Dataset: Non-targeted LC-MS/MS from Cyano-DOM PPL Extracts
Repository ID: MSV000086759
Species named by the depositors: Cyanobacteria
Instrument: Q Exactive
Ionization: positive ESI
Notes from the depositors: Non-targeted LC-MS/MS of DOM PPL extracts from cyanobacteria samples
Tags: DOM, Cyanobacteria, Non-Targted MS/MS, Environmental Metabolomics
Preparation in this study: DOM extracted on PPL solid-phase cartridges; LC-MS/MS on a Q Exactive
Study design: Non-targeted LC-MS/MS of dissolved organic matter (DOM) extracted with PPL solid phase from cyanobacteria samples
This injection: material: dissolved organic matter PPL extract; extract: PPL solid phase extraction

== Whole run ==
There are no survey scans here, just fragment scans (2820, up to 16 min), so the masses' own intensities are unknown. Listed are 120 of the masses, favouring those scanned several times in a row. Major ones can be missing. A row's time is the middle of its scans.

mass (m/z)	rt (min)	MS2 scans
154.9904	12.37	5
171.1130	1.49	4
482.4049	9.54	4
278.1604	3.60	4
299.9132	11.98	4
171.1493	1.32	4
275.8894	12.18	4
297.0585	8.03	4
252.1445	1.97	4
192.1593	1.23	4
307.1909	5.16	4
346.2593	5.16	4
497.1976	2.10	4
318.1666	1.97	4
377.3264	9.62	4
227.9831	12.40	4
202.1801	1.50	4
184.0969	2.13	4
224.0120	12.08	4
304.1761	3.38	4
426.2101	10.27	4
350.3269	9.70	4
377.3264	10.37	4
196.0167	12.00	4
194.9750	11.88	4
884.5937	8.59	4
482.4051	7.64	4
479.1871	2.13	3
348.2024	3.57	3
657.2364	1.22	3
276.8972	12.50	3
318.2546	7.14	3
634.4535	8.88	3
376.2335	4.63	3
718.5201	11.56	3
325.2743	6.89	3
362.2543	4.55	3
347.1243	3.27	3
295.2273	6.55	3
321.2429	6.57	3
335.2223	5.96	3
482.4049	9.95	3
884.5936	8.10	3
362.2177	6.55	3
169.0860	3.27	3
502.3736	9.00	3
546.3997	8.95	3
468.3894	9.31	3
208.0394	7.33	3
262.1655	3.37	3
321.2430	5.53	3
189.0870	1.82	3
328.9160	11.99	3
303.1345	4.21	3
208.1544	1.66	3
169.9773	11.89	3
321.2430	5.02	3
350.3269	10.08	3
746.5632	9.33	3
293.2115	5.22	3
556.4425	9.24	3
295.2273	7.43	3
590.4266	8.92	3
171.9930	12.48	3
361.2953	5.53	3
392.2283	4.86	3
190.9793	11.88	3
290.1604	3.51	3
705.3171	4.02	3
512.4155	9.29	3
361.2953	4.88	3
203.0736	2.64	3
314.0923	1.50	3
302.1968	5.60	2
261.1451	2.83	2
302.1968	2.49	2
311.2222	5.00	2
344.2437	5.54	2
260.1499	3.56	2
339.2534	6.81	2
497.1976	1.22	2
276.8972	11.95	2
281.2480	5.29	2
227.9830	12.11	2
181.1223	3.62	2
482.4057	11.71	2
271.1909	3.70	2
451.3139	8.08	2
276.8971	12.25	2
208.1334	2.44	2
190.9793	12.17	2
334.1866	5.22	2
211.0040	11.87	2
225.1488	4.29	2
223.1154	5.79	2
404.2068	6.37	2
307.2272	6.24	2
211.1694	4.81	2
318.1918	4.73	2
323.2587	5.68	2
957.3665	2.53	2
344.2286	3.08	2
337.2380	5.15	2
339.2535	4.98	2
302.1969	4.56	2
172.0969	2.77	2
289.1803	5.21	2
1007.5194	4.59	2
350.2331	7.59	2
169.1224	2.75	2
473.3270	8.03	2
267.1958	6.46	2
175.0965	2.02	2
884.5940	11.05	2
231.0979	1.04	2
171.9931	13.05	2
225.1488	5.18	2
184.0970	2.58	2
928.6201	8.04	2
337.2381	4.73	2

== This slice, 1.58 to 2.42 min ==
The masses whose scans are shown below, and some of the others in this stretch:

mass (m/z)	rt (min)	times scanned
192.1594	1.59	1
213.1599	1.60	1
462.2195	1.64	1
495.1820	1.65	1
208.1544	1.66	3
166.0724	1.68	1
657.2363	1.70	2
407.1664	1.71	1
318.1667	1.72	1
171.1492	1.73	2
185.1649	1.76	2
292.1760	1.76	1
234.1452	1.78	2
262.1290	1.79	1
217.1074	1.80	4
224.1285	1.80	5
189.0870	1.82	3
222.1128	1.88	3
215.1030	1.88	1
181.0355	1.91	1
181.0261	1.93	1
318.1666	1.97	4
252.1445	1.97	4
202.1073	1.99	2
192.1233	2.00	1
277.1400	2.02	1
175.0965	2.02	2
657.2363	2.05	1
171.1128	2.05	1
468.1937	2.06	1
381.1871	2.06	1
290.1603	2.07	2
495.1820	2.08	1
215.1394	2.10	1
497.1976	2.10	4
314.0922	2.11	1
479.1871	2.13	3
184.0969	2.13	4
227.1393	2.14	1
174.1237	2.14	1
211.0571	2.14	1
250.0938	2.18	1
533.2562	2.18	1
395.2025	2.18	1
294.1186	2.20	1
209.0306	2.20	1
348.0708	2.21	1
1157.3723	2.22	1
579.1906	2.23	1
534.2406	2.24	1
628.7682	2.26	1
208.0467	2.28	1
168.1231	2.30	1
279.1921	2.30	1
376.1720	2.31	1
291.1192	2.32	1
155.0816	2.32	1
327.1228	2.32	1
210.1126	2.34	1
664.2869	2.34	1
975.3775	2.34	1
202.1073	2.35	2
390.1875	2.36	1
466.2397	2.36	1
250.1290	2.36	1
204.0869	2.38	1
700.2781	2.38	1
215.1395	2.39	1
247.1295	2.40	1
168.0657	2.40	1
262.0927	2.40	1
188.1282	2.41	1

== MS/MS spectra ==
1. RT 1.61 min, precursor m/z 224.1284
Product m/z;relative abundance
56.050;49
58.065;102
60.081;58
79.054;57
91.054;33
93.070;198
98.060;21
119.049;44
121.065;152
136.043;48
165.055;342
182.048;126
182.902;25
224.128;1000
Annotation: Composition C12H18NO3+; not identified further. Confidence 1.00.
Assigned peaks:
  224.128 C12H18NO3+ precursor
  165.055 C9H9O3+ (C3H9N lost)
  121.065 C8H9O+
  119.049 C8H7O+
  98.060 C5H8NO+
  93.070 C7H9+
  91.054 C7H7+
  79.054 C6H7+
  60.081 C3H10N+
  58.065 C3H8N+
  56.050 C3H6N+
Structure candidates for C12H18NO3 [M]+, most likely first:
  tyrosine betaine, C[N+](C)(C)C(Cc1ccc(O)cc1)C(=O)O, p=10%
  C[N+](C)(C)CC(OC(=O)O)c1ccccc1 (in silico), p=5%
  something else, p=85%

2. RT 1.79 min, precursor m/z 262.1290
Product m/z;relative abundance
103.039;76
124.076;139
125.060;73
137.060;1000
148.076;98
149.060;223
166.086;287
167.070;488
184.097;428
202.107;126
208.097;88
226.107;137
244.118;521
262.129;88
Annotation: Ion C11H20NO6+, likely [M+H]+ of C11H19NO6; structure open. Confidence 0.85.
Assigned peaks:
  262.129 C11H20NO6+ precursor
  244.118 C11H18NO5+ (H2O lost)
  226.107 C11H16NO4+ (2 H2O lost)
  208.097 C11H14NO3+ (3 H2O lost)
  202.107 C9H16NO4+ (C2H4O2 lost)
  184.097 C9H14NO3+ (C2H6O3 lost)
  167.070 C9H11O3+
  166.086 C9H12NO2+
  149.060 C9H9O2+
  148.076 C9H10NO+
  137.060 C8H9O2+
  125.060 C7H9O2+
  124.076 C7H10NO+
  103.039 C4H7O3+

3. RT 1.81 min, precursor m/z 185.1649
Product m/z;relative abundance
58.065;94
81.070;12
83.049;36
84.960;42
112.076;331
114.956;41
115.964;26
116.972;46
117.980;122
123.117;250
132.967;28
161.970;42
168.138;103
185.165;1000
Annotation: Composition C10H21N2O+; not identified further. Confidence 0.96.
Assigned peaks:
  185.165 C10H21N2O+ precursor
  168.138 C10H18NO+ (NH3 lost)
  123.117 C9H15+ (CH6N2O lost)
  112.076 C6H10NO+ (C4H11N lost)
  83.049 C5H7O+
  58.065 C3H8N+

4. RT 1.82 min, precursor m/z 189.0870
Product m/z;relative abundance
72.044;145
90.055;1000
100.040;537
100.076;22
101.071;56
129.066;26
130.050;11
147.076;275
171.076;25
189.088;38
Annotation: Composition C7H13N2O4+; not identified further. Confidence 1.00. Class: Carboxylic acids and derivatives.
Assigned peaks:
  189.088 C7H13N2O4+ precursor
  147.076 C5H11N2O3+ (C2H2O lost)
  101.071 C4H9N2O+ (C3H4O3 lost)
  100.040 C4H6NO2+ (C3H7NO2 lost)
  90.055 C3H8NO2+ (C4H5NO2 lost)
  72.044 C3H6NO+

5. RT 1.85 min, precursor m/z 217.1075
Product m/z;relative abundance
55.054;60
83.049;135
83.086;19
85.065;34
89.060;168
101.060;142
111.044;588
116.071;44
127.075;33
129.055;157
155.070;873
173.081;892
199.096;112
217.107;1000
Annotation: Composition C10H17O5+; not identified further. Confidence 0.99.
Assigned peaks:
  217.107 C10H17O5+ precursor
  199.096 C10H15O4+ (H2O lost)
  173.081 C8H13O4+ (C2H4O lost)
  155.070 C8H11O3+ (C2H6O2 lost)
  129.055 C6H9O3+ (C4H8O2 lost)
  111.044 C6H7O2+
  101.060 C5H9O2+
  89.060 C4H9O2+
  83.049 C5H7O+
  55.054 C4H7+

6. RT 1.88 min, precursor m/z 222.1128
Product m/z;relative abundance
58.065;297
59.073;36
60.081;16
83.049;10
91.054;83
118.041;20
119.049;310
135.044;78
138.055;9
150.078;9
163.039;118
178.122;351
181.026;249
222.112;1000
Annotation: Composition C12H16NO3+; not identified further. Confidence 1.00.
Assigned peaks:
  222.112 C12H16NO3+ precursor
  178.122 C11H16NO+ (CO2 lost)
  163.039 C9H7O3+ (C3H9N lost)
  135.044 C8H7O2+ (C4H9NO lost)
  119.049 C8H7O+
  91.054 C7H7+
  60.081 C3H10N+
  58.065 C3H8N+
Structure candidates for C12H16NO3 [M]+, most likely first:
  C[N+](C)(C)CC(=O)c1ccc(C(=O)O)cc1 (in silico), p=9%
  C[N+](C)(C)C(C(=O)O)C(=O)c1ccccc1 (in silico), p=7%
  something else, p=84%

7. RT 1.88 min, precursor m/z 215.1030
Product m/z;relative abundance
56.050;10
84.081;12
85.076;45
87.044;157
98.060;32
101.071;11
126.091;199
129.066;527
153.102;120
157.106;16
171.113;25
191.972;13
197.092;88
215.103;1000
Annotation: Ion C9H15N2O4+, likely [M+H]+ of C9H14N2O4; structure open. Confidence 0.84.
Assigned peaks:
  215.103 C9H15N2O4+ precursor
  197.092 C9H13N2O3+ (H2O lost)
  171.113 C8H15N2O2+ (CO2 lost)
  153.102 C8H13N2O+ (CH2O3 lost)
  129.066 C5H9N2O2+ (C4H6O2 lost)
  126.091 C7H12NO+ (C2H3NO3 lost)
  98.060 C5H8NO+
  87.044 C4H7O2+
  85.076 C4H9N2+

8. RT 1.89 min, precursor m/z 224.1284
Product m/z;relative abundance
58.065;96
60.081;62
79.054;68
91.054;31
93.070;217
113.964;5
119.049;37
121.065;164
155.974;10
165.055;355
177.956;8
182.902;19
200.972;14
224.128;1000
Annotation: Composition C12H18NO3+; not identified further. Confidence 1.00.
Assigned peaks:
  224.128 C12H18NO3+ precursor
  165.055 C9H9O3+ (C3H9N lost)
  121.065 C8H9O+
  119.049 C8H7O+
  93.070 C7H9+
  91.054 C7H7+
  79.054 C6H7+
  60.081 C3H10N+
  58.065 C3H8N+
Structure candidates for C12H18NO3 [M]+, most likely first:
  tyrosine betaine, C[N+](C)(C)C(Cc1ccc(O)cc1)C(=O)O, p=10%
  C[N+](C)(C)CC(OC(=O)O)c1ccccc1 (in silico), p=5%
  something else, p=85%

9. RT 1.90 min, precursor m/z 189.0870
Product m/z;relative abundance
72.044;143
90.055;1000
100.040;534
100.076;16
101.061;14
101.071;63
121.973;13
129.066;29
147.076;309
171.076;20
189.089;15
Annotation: Ion C7H13N2O4+, likely [M+H]+ of C7H12N2O4; structure open. Confidence 1.00. Class: Carboxylic acids and derivatives.
Assigned peaks:
  189.089 C7H13N2O4+ precursor
  147.076 C5H11N2O3+ (C2H2O lost)
  101.071 C4H9N2O+ (C3H4O3 lost)
  100.040 C4H6NO2+ (C3H7NO2 lost)
  90.055 C3H8NO2+ (C4H5NO2 lost)
  72.044 C3H6NO+
Structure candidates for C7H12N2O4 [M+H]+, most likely first:
  2-[(2-acetamidoacetyl)amino]propanoic acid, CC(=O)NCC(=O)NC(C)C(=O)O, p=48%
  something else, p=52%

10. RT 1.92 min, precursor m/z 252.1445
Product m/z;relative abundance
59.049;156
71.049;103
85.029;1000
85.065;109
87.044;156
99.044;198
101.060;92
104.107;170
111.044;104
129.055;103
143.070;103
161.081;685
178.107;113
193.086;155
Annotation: Ion C10H22NO6+, likely [M+NH4]+ of C10H18O6; structure open. Confidence 0.91.
Assigned peaks:
  178.107 C7H16NO4+ (C3H6O2 lost)
  161.081 C7H13O4+ (C3H9NO2 lost)
  143.070 C7H11O3+
  129.055 C6H9O3+
  111.044 C6H7O2+
  101.060 C5H9O2+
  99.044 C5H7O2+
  87.044 C4H7O2+
  85.065 C5H9O+
  85.029 C4H5O2+
  71.049 C4H7O+
  59.049 C3H7O+

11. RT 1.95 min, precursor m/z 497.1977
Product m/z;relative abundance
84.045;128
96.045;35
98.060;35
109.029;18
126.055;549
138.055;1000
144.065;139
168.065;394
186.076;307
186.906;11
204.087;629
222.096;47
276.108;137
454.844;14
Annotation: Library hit: (NAG)(NAM)-None; C19H32N2O13; [M+H]+; CC(=O)NC1C(OC2C(CO)OC(O)C(NC(C)=O)C2OC(C)C(=O)O)OC(CO)C(O)C1O.
Assigned peaks:
  276.108 C11H18NO7+
  204.087 C8H14NO5+ HexNAc oxonium
  186.076 C8H12NO4+
  168.065 C8H10NO3+
  144.065 C6H10NO3+
  138.055 C7H8NO2+
  126.055 C6H8NO2+
  98.060 C5H8NO+
  84.045 C4H6NO+

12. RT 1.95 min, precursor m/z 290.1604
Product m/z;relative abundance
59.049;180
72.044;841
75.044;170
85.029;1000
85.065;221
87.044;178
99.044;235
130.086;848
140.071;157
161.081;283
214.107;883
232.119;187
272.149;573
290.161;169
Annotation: Ion C13H24NO6+, likely [M+H]+ of C13H23NO6; structure open. Confidence 0.85.
Assigned peaks:
  290.161 C13H24NO6+ precursor
  272.149 C13H22NO5+ (H2O lost)
  232.119 C10H18NO5+ (C3H6O lost)
  214.107 C10H16NO4+ (C3H8O2 lost)
  161.081 C7H13O4+
  140.071 C7H10NO2+
  130.086 C6H12NO2+
  99.044 C5H7O2+
  87.044 C4H7O2+
  85.065 C5H9O+
  85.029 C4H5O2+
  75.044 C3H7O2+
  72.044 C3H6NO+
  59.049 C3H7O+

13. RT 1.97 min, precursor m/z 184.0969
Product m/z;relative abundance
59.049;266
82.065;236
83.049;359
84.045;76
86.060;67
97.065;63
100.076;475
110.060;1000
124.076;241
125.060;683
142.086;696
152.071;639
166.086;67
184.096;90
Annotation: Composition C9H14NO3+; not identified further. Confidence 0.99.
Assigned peaks:
  184.096 C9H14NO3+ precursor
  166.086 C9H12NO2+ (H2O lost)
  152.071 C8H10NO2+ (CH4O lost)
  142.086 C7H12NO2+ (C2H2O lost)
  125.060 C7H9O2+ (C2H5NO lost)
  124.076 C7H10NO+ (C2H4O2 lost)
  110.060 C6H8NO+ (C3H6O2 lost)
  100.076 C5H10NO+ (C4H4O2 lost)
  97.065 C6H9O+ (C3H5NO2 lost)
  86.060 C4H8NO+ (C5H6O2 lost)
  84.045 C4H6NO+
  83.049 C5H7O+
  82.065 C5H8N+
  59.049 C3H7O+

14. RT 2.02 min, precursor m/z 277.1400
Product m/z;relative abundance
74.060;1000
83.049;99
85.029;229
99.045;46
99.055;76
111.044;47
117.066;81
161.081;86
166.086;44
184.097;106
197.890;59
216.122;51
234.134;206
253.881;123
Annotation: Tentative composition C11H21N2O6+. Confidence 0.63. Class: Carboxylic acids and derivatives.
Assigned peaks:
  234.134 C10H20NO5+ (HNCO lost)
  216.122 C10H18NO4+ (CH3NO2 lost)
  184.097 C9H14NO3+ (C2H7NO3 lost)
  166.086 C9H12NO2+
  161.081 C7H13O4+
  117.066 C4H9N2O2+
  111.044 C6H7O2+
  99.055 C4H7N2O+
  99.045 C5H7O2+
  85.029 C4H5O2+
  83.049 C5H7O+
  74.060 C3H8NO+

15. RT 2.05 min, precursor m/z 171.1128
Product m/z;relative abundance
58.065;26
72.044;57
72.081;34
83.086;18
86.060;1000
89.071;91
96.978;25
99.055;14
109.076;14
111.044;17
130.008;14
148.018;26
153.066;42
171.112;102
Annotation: Composition C8H15N2O2+; not identified further. Confidence 0.99.
Assigned peaks:
  171.112 C8H15N2O2+ precursor
  89.071 C3H9N2O+ (C5H6O lost)
  86.060 C4H8NO+ (C4H7NO lost)
  72.044 C3H6NO+ (C5H9NO lost)

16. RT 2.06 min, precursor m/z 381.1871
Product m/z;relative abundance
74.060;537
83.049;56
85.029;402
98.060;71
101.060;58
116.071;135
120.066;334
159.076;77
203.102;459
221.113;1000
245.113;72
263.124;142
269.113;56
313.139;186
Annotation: Ion C15H29N2O9+, likely [M+H]+ of C15H28N2O9; structure open. Confidence 0.98.
Assigned peaks:
  313.139 C14H21N2O6+
  269.113 C12H17N2O5+
  263.124 C10H19N2O6+
  245.113 C10H17N2O5+
  221.113 C8H17N2O5+
  203.102 C8H15N2O4+
  159.076 C6H11N2O3+
  120.066 C4H10NO3+
  116.071 C5H10NO2+
  101.060 C5H9O2+
  98.060 C5H8NO+
  85.029 C4H5O2+
  83.049 C5H7O+
  74.060 C3H8NO+

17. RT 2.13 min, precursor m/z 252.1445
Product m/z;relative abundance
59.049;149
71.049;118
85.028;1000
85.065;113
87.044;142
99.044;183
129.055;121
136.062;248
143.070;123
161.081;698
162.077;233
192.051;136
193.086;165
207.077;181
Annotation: Ion C10H22NO6+, likely [M+NH4]+ of C10H18O6; structure open. Confidence 0.90.
Assigned peaks:
  161.081 C7H13O4+ (C3H9NO2 lost)
  143.070 C7H11O3+
  129.055 C6H9O3+
  99.044 C5H7O2+
  87.044 C4H7O2+
  85.065 C5H9O+
  85.028 C4H5O2+
  71.049 C4H7O+
  59.049 C3H7O+

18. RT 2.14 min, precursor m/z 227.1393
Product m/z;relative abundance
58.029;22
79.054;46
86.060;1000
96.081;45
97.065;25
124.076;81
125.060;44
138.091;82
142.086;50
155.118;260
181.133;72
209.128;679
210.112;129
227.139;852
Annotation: Composition C11H19N2O3+; not identified further. Confidence 0.99.
Assigned peaks:
  227.139 C11H19N2O3+ precursor
  210.112 C11H16NO3+ (NH3 lost)
  209.128 C11H17N2O2+ (H2O lost)
  181.133 C10H17N2O+ (CH2O2 lost)
  155.118 C8H15N2O+ (C3H4O2 lost)
  142.086 C7H12NO2+ (C4H7NO lost)
  138.091 C8H12NO+ (C3H7NO2 lost)
  125.060 C7H9O2+
  124.076 C7H10NO+
  96.081 C6H10N+
  86.060 C4H8NO+
  79.054 C6H7+

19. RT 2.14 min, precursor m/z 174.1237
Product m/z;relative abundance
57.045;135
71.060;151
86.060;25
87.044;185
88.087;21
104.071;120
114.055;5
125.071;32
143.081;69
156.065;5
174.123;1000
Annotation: Ion C7H16N3O2+, likely [M+H]+ of C7H15N3O2; structure open. Confidence 0.99. Class: Carboxylic acids and derivatives.
Assigned peaks:
  174.123 C7H16N3O2+ precursor
  143.081 C6H11N2O2+ (CH5N lost)
  125.071 C6H9N2O+
  104.071 C4H10NO2+ (C3H6N2 lost)
  88.087 C3H10N3+ (C4H6O2 lost)
  87.044 C4H7O2+ (C3H9N3 lost)
  86.060 C4H8NO+ (C3H8N2O lost)
  71.060 C3H7N2+
  57.045 C2H5N2+
Structure candidates for C7H15N3O2 [M+H]+, most likely first:
  CN=C(NC)NCCCC(=O)O (in silico), p=21%
  something else, p=79%

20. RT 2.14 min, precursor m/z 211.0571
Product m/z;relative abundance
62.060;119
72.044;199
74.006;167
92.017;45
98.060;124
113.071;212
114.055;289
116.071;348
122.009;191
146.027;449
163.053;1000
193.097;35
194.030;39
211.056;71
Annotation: Ion C6H15N2O2S2+, likely [M+H]+ of C6H14N2O2S2; structure open. Confidence 0.81. Class: Carboxylic acids and derivatives.
Assigned peaks:
  211.056 C6H15N2O2S2+ precursor
  163.053 C5H11N2O2S+ (CH4S lost)
  146.027 C5H8NO2S+
  122.009 C3H8NS2+ (C3H7NO2 lost)
  116.071 C5H10NO2+ (CH5NS2 lost)
  114.055 C5H8NO2+
  113.071 C5H9N2O+
  98.060 C5H8NO+
  92.017 C2H6NOS+
  74.006 C2H4NS+
  72.044 C3H6NO+
  62.060 C2H8NO+
Structure candidates, most likely first:
  CSSCC(N)C(=O)NCCO as [M+H]+ (in silico), p=11%
  methyl 2-[bis(methylsulfanyl)methylideneamino]acetate, COC(=O)CN=C(SC)SC as [M+NH4]+, p=3%
  something else, p=86%

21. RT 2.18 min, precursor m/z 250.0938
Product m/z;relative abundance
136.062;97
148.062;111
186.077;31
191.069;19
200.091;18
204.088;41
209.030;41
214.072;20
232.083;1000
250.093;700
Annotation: Ion C10H12N5O3+, likely [M+H]+ of C10H11N5O3; structure open. Confidence 0.96.
Assigned peaks:
  250.093 C10H12N5O3+ precursor
  232.083 C10H10N5O2+ (H2O lost)
  204.088 C9H10N5O+ (CH2O2 lost)
  148.062 C6H6N5+
  136.062 C5H6N5+
Structure candidates for C10H11N5O3 [M+H]+, most likely first:
  O=C(O)C(=CCNc1ncnc2nc[nH]c12)CO (in silico), p=8%
  8,5'-Cyclo-2'-deoxyadenosine, Nc1ncnc2c1nc1n2C2CC(O)C(O2)C1O, p=6%
  something else, p=86%

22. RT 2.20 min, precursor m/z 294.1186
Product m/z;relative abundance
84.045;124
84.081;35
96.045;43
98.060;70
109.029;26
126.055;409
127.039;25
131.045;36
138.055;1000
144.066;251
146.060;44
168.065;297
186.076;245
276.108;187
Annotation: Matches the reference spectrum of N-Acetylmuramic Acid. Formula C11H19NO8, ion [M+H]+, structure CC(=O)NC1C(O)OC(CO)C(O)C1OC(C)C(=O)O.
Assigned peaks:
  276.108 C11H18NO7+ (H2O lost)
  186.076 C8H12NO4+
  168.065 C8H10NO3+
  144.066 C6H10NO3+
  138.055 C7H8NO2+
  127.039 C6H7O3+
  126.055 C6H8NO2+
  109.029 C6H5O2+
  98.060 C5H8NO+
  96.045 C5H6NO+
  84.045 C4H6NO+

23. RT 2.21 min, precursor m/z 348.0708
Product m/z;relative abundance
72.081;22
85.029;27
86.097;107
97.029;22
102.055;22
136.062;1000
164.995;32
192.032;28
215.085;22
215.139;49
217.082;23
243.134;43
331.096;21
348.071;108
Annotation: Formula C10H14N5O7P, ion [M+H]+. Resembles 3'-AMP (Nc1ncnc2c1ncn2C1OC(CO)C(OP(=O)(O)O)C1O) but not peak for peak; possibly an isomer. Ambiguous: adenosine 5'-monophosphate (Nc1ncnc2c1ncn2C1OC(COP(=O)(O)O)C(O)C1O) fits too.
Assigned peaks:
  348.071 C10H15N5O7P+ precursor
  164.995 C4H6O5P+
  136.062 C5H6N5+
  97.029 C5H5O2+
  85.029 C4H5O2+

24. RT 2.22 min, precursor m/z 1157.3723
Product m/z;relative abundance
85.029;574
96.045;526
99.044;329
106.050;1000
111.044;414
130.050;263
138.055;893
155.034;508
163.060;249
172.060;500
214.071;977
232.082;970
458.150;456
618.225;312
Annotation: By mass alone: 130.050 C5H8NO3+, 111.044 C6H7O2+, 106.050 C3H8NO3+, 99.044 C5H7O2+, 96.045 C5H6NO+, 85.029 C4H5O2+.

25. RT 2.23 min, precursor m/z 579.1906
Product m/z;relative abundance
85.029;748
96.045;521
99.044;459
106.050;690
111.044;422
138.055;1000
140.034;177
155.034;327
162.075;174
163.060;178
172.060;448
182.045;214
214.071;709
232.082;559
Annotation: By mass alone: 140.034 C6H6NO3+, 111.044 C6H7O2+, 106.050 C3H8NO3+, 99.044 C5H7O2+, 96.045 C5H6NO+, 85.029 C4H5O2+.

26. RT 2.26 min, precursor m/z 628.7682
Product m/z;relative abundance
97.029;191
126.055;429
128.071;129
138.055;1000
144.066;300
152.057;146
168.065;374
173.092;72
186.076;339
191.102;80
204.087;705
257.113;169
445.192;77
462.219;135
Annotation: By mass alone: 173.092 C7H13N2O3+, 144.066 C6H10NO3+, 128.071 C6H10NO2+, 126.055 C6H8NO2+, 97.029 C5H5O2+.

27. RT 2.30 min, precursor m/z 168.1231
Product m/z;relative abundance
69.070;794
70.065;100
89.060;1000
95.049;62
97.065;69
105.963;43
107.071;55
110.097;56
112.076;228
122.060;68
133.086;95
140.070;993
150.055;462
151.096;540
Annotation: Ion C6H18NO4+, likely [M+NH4]+ of C6H14O4; structure open. Confidence 0.99.
Assigned peaks:
  151.096 C6H15O4+ (NH3 lost)
  133.086 C6H13O3+ (H2O + NH3 lost)
  107.071 C4H11O3+ (C2H7NO lost)
  97.065 C6H9O+
  89.060 C4H9O2+
  69.070 C5H9+
Structure candidates for C6H14O4 [M+NH4]+, most likely first:
  Triethylene glycol, OCCOCCOCCO, p=30%
  something else, p=70%

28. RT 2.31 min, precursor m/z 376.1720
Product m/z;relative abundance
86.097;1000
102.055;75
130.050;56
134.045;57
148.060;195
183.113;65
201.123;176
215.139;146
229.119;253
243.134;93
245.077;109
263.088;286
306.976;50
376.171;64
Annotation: Tentatively Ile-Asp-Glu, CCC(C)C(N)C(=O)NC(CC(=O)O)C(=O)NC(CCC(=O)O)C(=O)O or a related isomer (C15H25N3O8, [M+H]+). Confidence 0.52. Class: Polypeptides.
Assigned peaks:
  376.171 C15H26N3O8+ precursor
  263.088 C9H15N2O7+
  245.077 C9H13N2O6+
  243.134 C11H19N2O4+
  229.119 C10H17N2O4+
  215.139 C10H19N2O3+
  201.123 C9H17N2O3+
  183.113 C9H15N2O2+
  148.060 C5H10NO4+
  134.045 C4H8NO4+
  130.050 C5H8NO3+
  102.055 C4H8NO2+
  86.097 C5H12N+
Structure candidates for C15H25N3O8 [M+H]+, most likely first:
  Ile-Asp-Glu, CCC(C)C(N)C(=O)NC(CC(=O)O)C(=O)NC(CCC(=O)O)C(=O)O, p=38%
  Leu-Asp-Glu, CC(C)CC(N)C(=O)NC(CC(=O)O)C(=O)NC(CCC(=O)O)C(=O)O, p=5%
  something else, p=57%

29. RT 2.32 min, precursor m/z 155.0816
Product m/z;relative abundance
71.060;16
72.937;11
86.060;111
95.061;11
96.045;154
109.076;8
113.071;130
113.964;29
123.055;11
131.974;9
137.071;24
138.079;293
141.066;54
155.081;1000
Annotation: Ion C7H11N2O2+, likely [M+H]+ of C7H10N2O2; structure open. Confidence 0.91.
Assigned peaks:
  155.081 C7H11N2O2+ precursor
  141.066 C6H9N2O2+ (CH2 lost)
  138.079 C7H10N2O+•
  137.071 C7H9N2O+ (H2O lost)
  113.071 C5H9N2O+ (C2H2O lost)
  96.045 C5H6NO+ (C2H5NO lost)
  86.060 C4H8NO+ (C3H3NO lost)
  71.060 C3H7N2+ (C4H4O2 lost)

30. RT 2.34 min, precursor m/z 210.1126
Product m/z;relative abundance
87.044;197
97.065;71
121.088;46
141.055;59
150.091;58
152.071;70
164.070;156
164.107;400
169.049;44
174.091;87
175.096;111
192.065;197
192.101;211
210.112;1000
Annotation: Ion C11H16NO3+, likely [M+H]+ of C11H15NO3; structure open. Confidence 0.84.
Assigned peaks:
  210.112 C11H16NO3+ precursor
  192.101 C11H14NO2+ (H2O lost)
  174.091 C11H12NO+ (2 H2O lost)
  164.107 C10H14NO+ (CH2O2 lost)
  164.070 C9H10NO2+ (C2H6O lost)
  152.071 C8H10NO2+ (C3H6O lost)
  150.091 C9H12NO+ (C2H4O2 lost)
  141.055 C7H9O3+ (C4H7N lost)
  121.088 C8H11N+•
  97.065 C6H9O+
  87.044 C4H7O2+

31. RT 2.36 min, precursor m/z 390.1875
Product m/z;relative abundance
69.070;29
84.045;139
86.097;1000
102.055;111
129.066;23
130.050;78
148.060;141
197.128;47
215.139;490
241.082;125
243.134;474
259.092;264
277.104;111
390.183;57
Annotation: Tentatively Leu-Glu-Glu, CC(C)CC(N)C(=O)NC(CCC(=O)O)C(=O)NC(CCC(=O)O)C(=O)O or a related isomer (C16H27N3O8, [M+H]+). Confidence 0.52. Class: Polypeptides.
Assigned peaks:
  390.183 C16H28N3O8+ precursor
  277.104 C10H17N2O7+
  259.092 C10H15N2O6+
  243.134 C11H19N2O4+
  241.082 C10H13N2O5+
  215.139 C10H19N2O3+
  197.128 C10H17N2O2+
  148.060 C5H10NO4+
  130.050 C5H8NO3+
  102.055 C4H8NO2+
  86.097 C5H12N+
  84.045 C4H6NO+
Structure candidates for C16H27N3O8 [M+H]+, most likely first:
  Leu-Glu-Glu, CC(C)CC(N)C(=O)NC(CCC(=O)O)C(=O)NC(CCC(=O)O)C(=O)O, p=40%
  Ile-Glu-Glu, CCC(C)C(N)C(=O)NC(CCC(=O)O)C(=O)NC(CCC(=O)O)C(=O)O, p=6%
  something else, p=54%

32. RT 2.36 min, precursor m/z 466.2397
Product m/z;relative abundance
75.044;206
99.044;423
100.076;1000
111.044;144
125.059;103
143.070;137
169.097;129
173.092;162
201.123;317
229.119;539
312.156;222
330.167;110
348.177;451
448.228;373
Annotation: Losses from the precursor: H2O to 448.228. Formula candidates: C19H36N3O10+, score 0.52. The first would be C19H35N3O10 as [M+H]+. Assuming C19H36N3O10+: assigned ions: 448.228 C19H34N3O9+, 348.177 C14H26N3O7+, 330.167 C14H24N3O6+, 229.119 C10H17N2O4+, 201.123 C9H17N2O3+, 173.092 C7H13N2O3+, 169.097 C8H13N2O2+, 143.070 C7H11O3+, 125.059 C7H9O2+, 111.044 C6H7O2+, 100.076 C5H10NO+, 99.044 C5H7O2+, 75.044 C3H7O2+.

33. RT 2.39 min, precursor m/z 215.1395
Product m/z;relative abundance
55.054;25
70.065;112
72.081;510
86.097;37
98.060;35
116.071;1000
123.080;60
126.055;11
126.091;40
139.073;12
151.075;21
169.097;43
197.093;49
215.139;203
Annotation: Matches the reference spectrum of Valylproline. Formula C10H18N2O3, ion [M+H]+, structure CC(C)C(N)C(=O)N1CCCC1C(=O)O.
Assigned peaks:
  215.139 C10H19N2O3+ precursor
  116.071 C5H10NO2+ (C5H9NO lost)
  86.097 C5H12N+
  72.081 C4H10N+ valine immonium
  70.065 C4H8N+ pyrrolinium (proline/pyrrolidine immonium)
  55.054 C4H7+

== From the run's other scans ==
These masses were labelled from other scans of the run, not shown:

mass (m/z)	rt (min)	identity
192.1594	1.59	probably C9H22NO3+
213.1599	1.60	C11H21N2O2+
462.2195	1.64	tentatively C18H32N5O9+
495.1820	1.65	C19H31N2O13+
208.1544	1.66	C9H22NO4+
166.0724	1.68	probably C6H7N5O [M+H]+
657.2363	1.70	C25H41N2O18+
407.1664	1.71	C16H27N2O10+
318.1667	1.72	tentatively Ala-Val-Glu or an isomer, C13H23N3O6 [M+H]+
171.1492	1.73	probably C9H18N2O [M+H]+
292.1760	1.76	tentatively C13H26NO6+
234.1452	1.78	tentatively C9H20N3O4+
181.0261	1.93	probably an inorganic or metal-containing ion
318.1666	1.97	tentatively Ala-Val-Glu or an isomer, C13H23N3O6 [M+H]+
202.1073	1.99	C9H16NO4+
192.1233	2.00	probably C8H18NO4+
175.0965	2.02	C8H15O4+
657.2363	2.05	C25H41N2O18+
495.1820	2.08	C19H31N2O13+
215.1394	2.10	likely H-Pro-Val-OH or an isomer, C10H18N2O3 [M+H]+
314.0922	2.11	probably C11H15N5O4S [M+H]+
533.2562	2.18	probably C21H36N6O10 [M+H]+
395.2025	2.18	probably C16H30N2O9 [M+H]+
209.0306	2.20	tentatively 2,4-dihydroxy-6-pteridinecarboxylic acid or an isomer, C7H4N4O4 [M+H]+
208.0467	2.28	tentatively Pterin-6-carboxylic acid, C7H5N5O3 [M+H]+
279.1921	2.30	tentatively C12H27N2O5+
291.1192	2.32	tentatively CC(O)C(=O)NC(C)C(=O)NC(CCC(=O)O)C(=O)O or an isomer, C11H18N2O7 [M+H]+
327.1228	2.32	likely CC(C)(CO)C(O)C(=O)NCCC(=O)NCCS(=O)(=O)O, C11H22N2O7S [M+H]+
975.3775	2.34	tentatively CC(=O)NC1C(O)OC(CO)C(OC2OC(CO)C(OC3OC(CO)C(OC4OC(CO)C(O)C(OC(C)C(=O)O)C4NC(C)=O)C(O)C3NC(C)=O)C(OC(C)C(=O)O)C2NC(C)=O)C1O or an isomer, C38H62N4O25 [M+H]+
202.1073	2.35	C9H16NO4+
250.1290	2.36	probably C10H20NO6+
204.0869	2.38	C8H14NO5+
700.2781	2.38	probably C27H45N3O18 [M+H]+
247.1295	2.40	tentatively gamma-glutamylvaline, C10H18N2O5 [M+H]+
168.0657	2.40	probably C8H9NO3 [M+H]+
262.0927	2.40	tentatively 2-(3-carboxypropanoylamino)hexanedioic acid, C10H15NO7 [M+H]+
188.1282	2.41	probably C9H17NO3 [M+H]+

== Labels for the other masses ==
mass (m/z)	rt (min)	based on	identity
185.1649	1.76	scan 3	C10H21N2O+
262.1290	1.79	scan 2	probably C11H19NO6 [M+H]+
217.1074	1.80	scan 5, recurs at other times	C10H17O5+ (perhaps background, or a peak's tail)
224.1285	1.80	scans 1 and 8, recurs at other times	C12H18NO3+ (perhaps background, or a peak's tail)
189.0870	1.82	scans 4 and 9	probably C7H12N2O4 [M+H]+
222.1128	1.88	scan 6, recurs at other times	C12H16NO3+ (perhaps background, or a peak's tail)
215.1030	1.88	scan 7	probably C9H14N2O4 [M+H]+
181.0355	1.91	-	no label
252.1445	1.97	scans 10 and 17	probably C10H18O6 [M+NH4]+
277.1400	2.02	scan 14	tentatively C11H21N2O6+
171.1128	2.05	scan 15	C8H15N2O2+
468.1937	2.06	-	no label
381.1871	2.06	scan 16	probably C15H28N2O9 [M+H]+
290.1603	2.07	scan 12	probably C13H23NO6 [M+H]+
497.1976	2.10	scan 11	putatively (NAG)(NAM)-None, C19H32N2O13 [M+H]+
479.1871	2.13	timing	probably [M+H-H2O]+ of the molecule that gives 497.1976 (putatively (NAG)(NAM)-None)
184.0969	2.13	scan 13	C9H14NO3+
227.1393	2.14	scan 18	C11H19N2O3+
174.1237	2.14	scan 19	probably C7H15N3O2 [M+H]+
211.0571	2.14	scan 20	probably C6H14N2O2S2 [M+H]+
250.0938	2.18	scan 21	probably C10H11N5O3 [M+H]+
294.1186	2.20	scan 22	putatively N-Acetylmuramic Acid, C11H19NO8 [M+H]+
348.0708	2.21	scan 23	tentatively 3'-AMP or an isomer, C10H14N5O7P [M+H]+
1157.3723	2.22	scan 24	no label
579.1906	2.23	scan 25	no label
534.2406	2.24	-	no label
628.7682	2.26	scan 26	no label
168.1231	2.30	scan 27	probably C6H14O4 [M+NH4]+
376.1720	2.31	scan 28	tentatively Ile-Asp-Glu or an isomer, C15H25N3O8 [M+H]+
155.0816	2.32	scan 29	probably C7H10N2O2 [M+H]+
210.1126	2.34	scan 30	probably C11H15NO3 [M+H]+
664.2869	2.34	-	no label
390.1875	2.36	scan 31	tentatively Leu-Glu-Glu or an isomer, C16H27N3O8 [M+H]+
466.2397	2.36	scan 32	no label
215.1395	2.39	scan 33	putatively Valylproline, C10H18N2O3 [M+H]+

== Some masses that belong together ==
- At 2.10 min, 2 masses probably come from one molecule, putatively (NAG)(NAM)-None (C19H32N2O13): 497.1976 [M+H]+ and 479.1871 [M+H-H2O]+.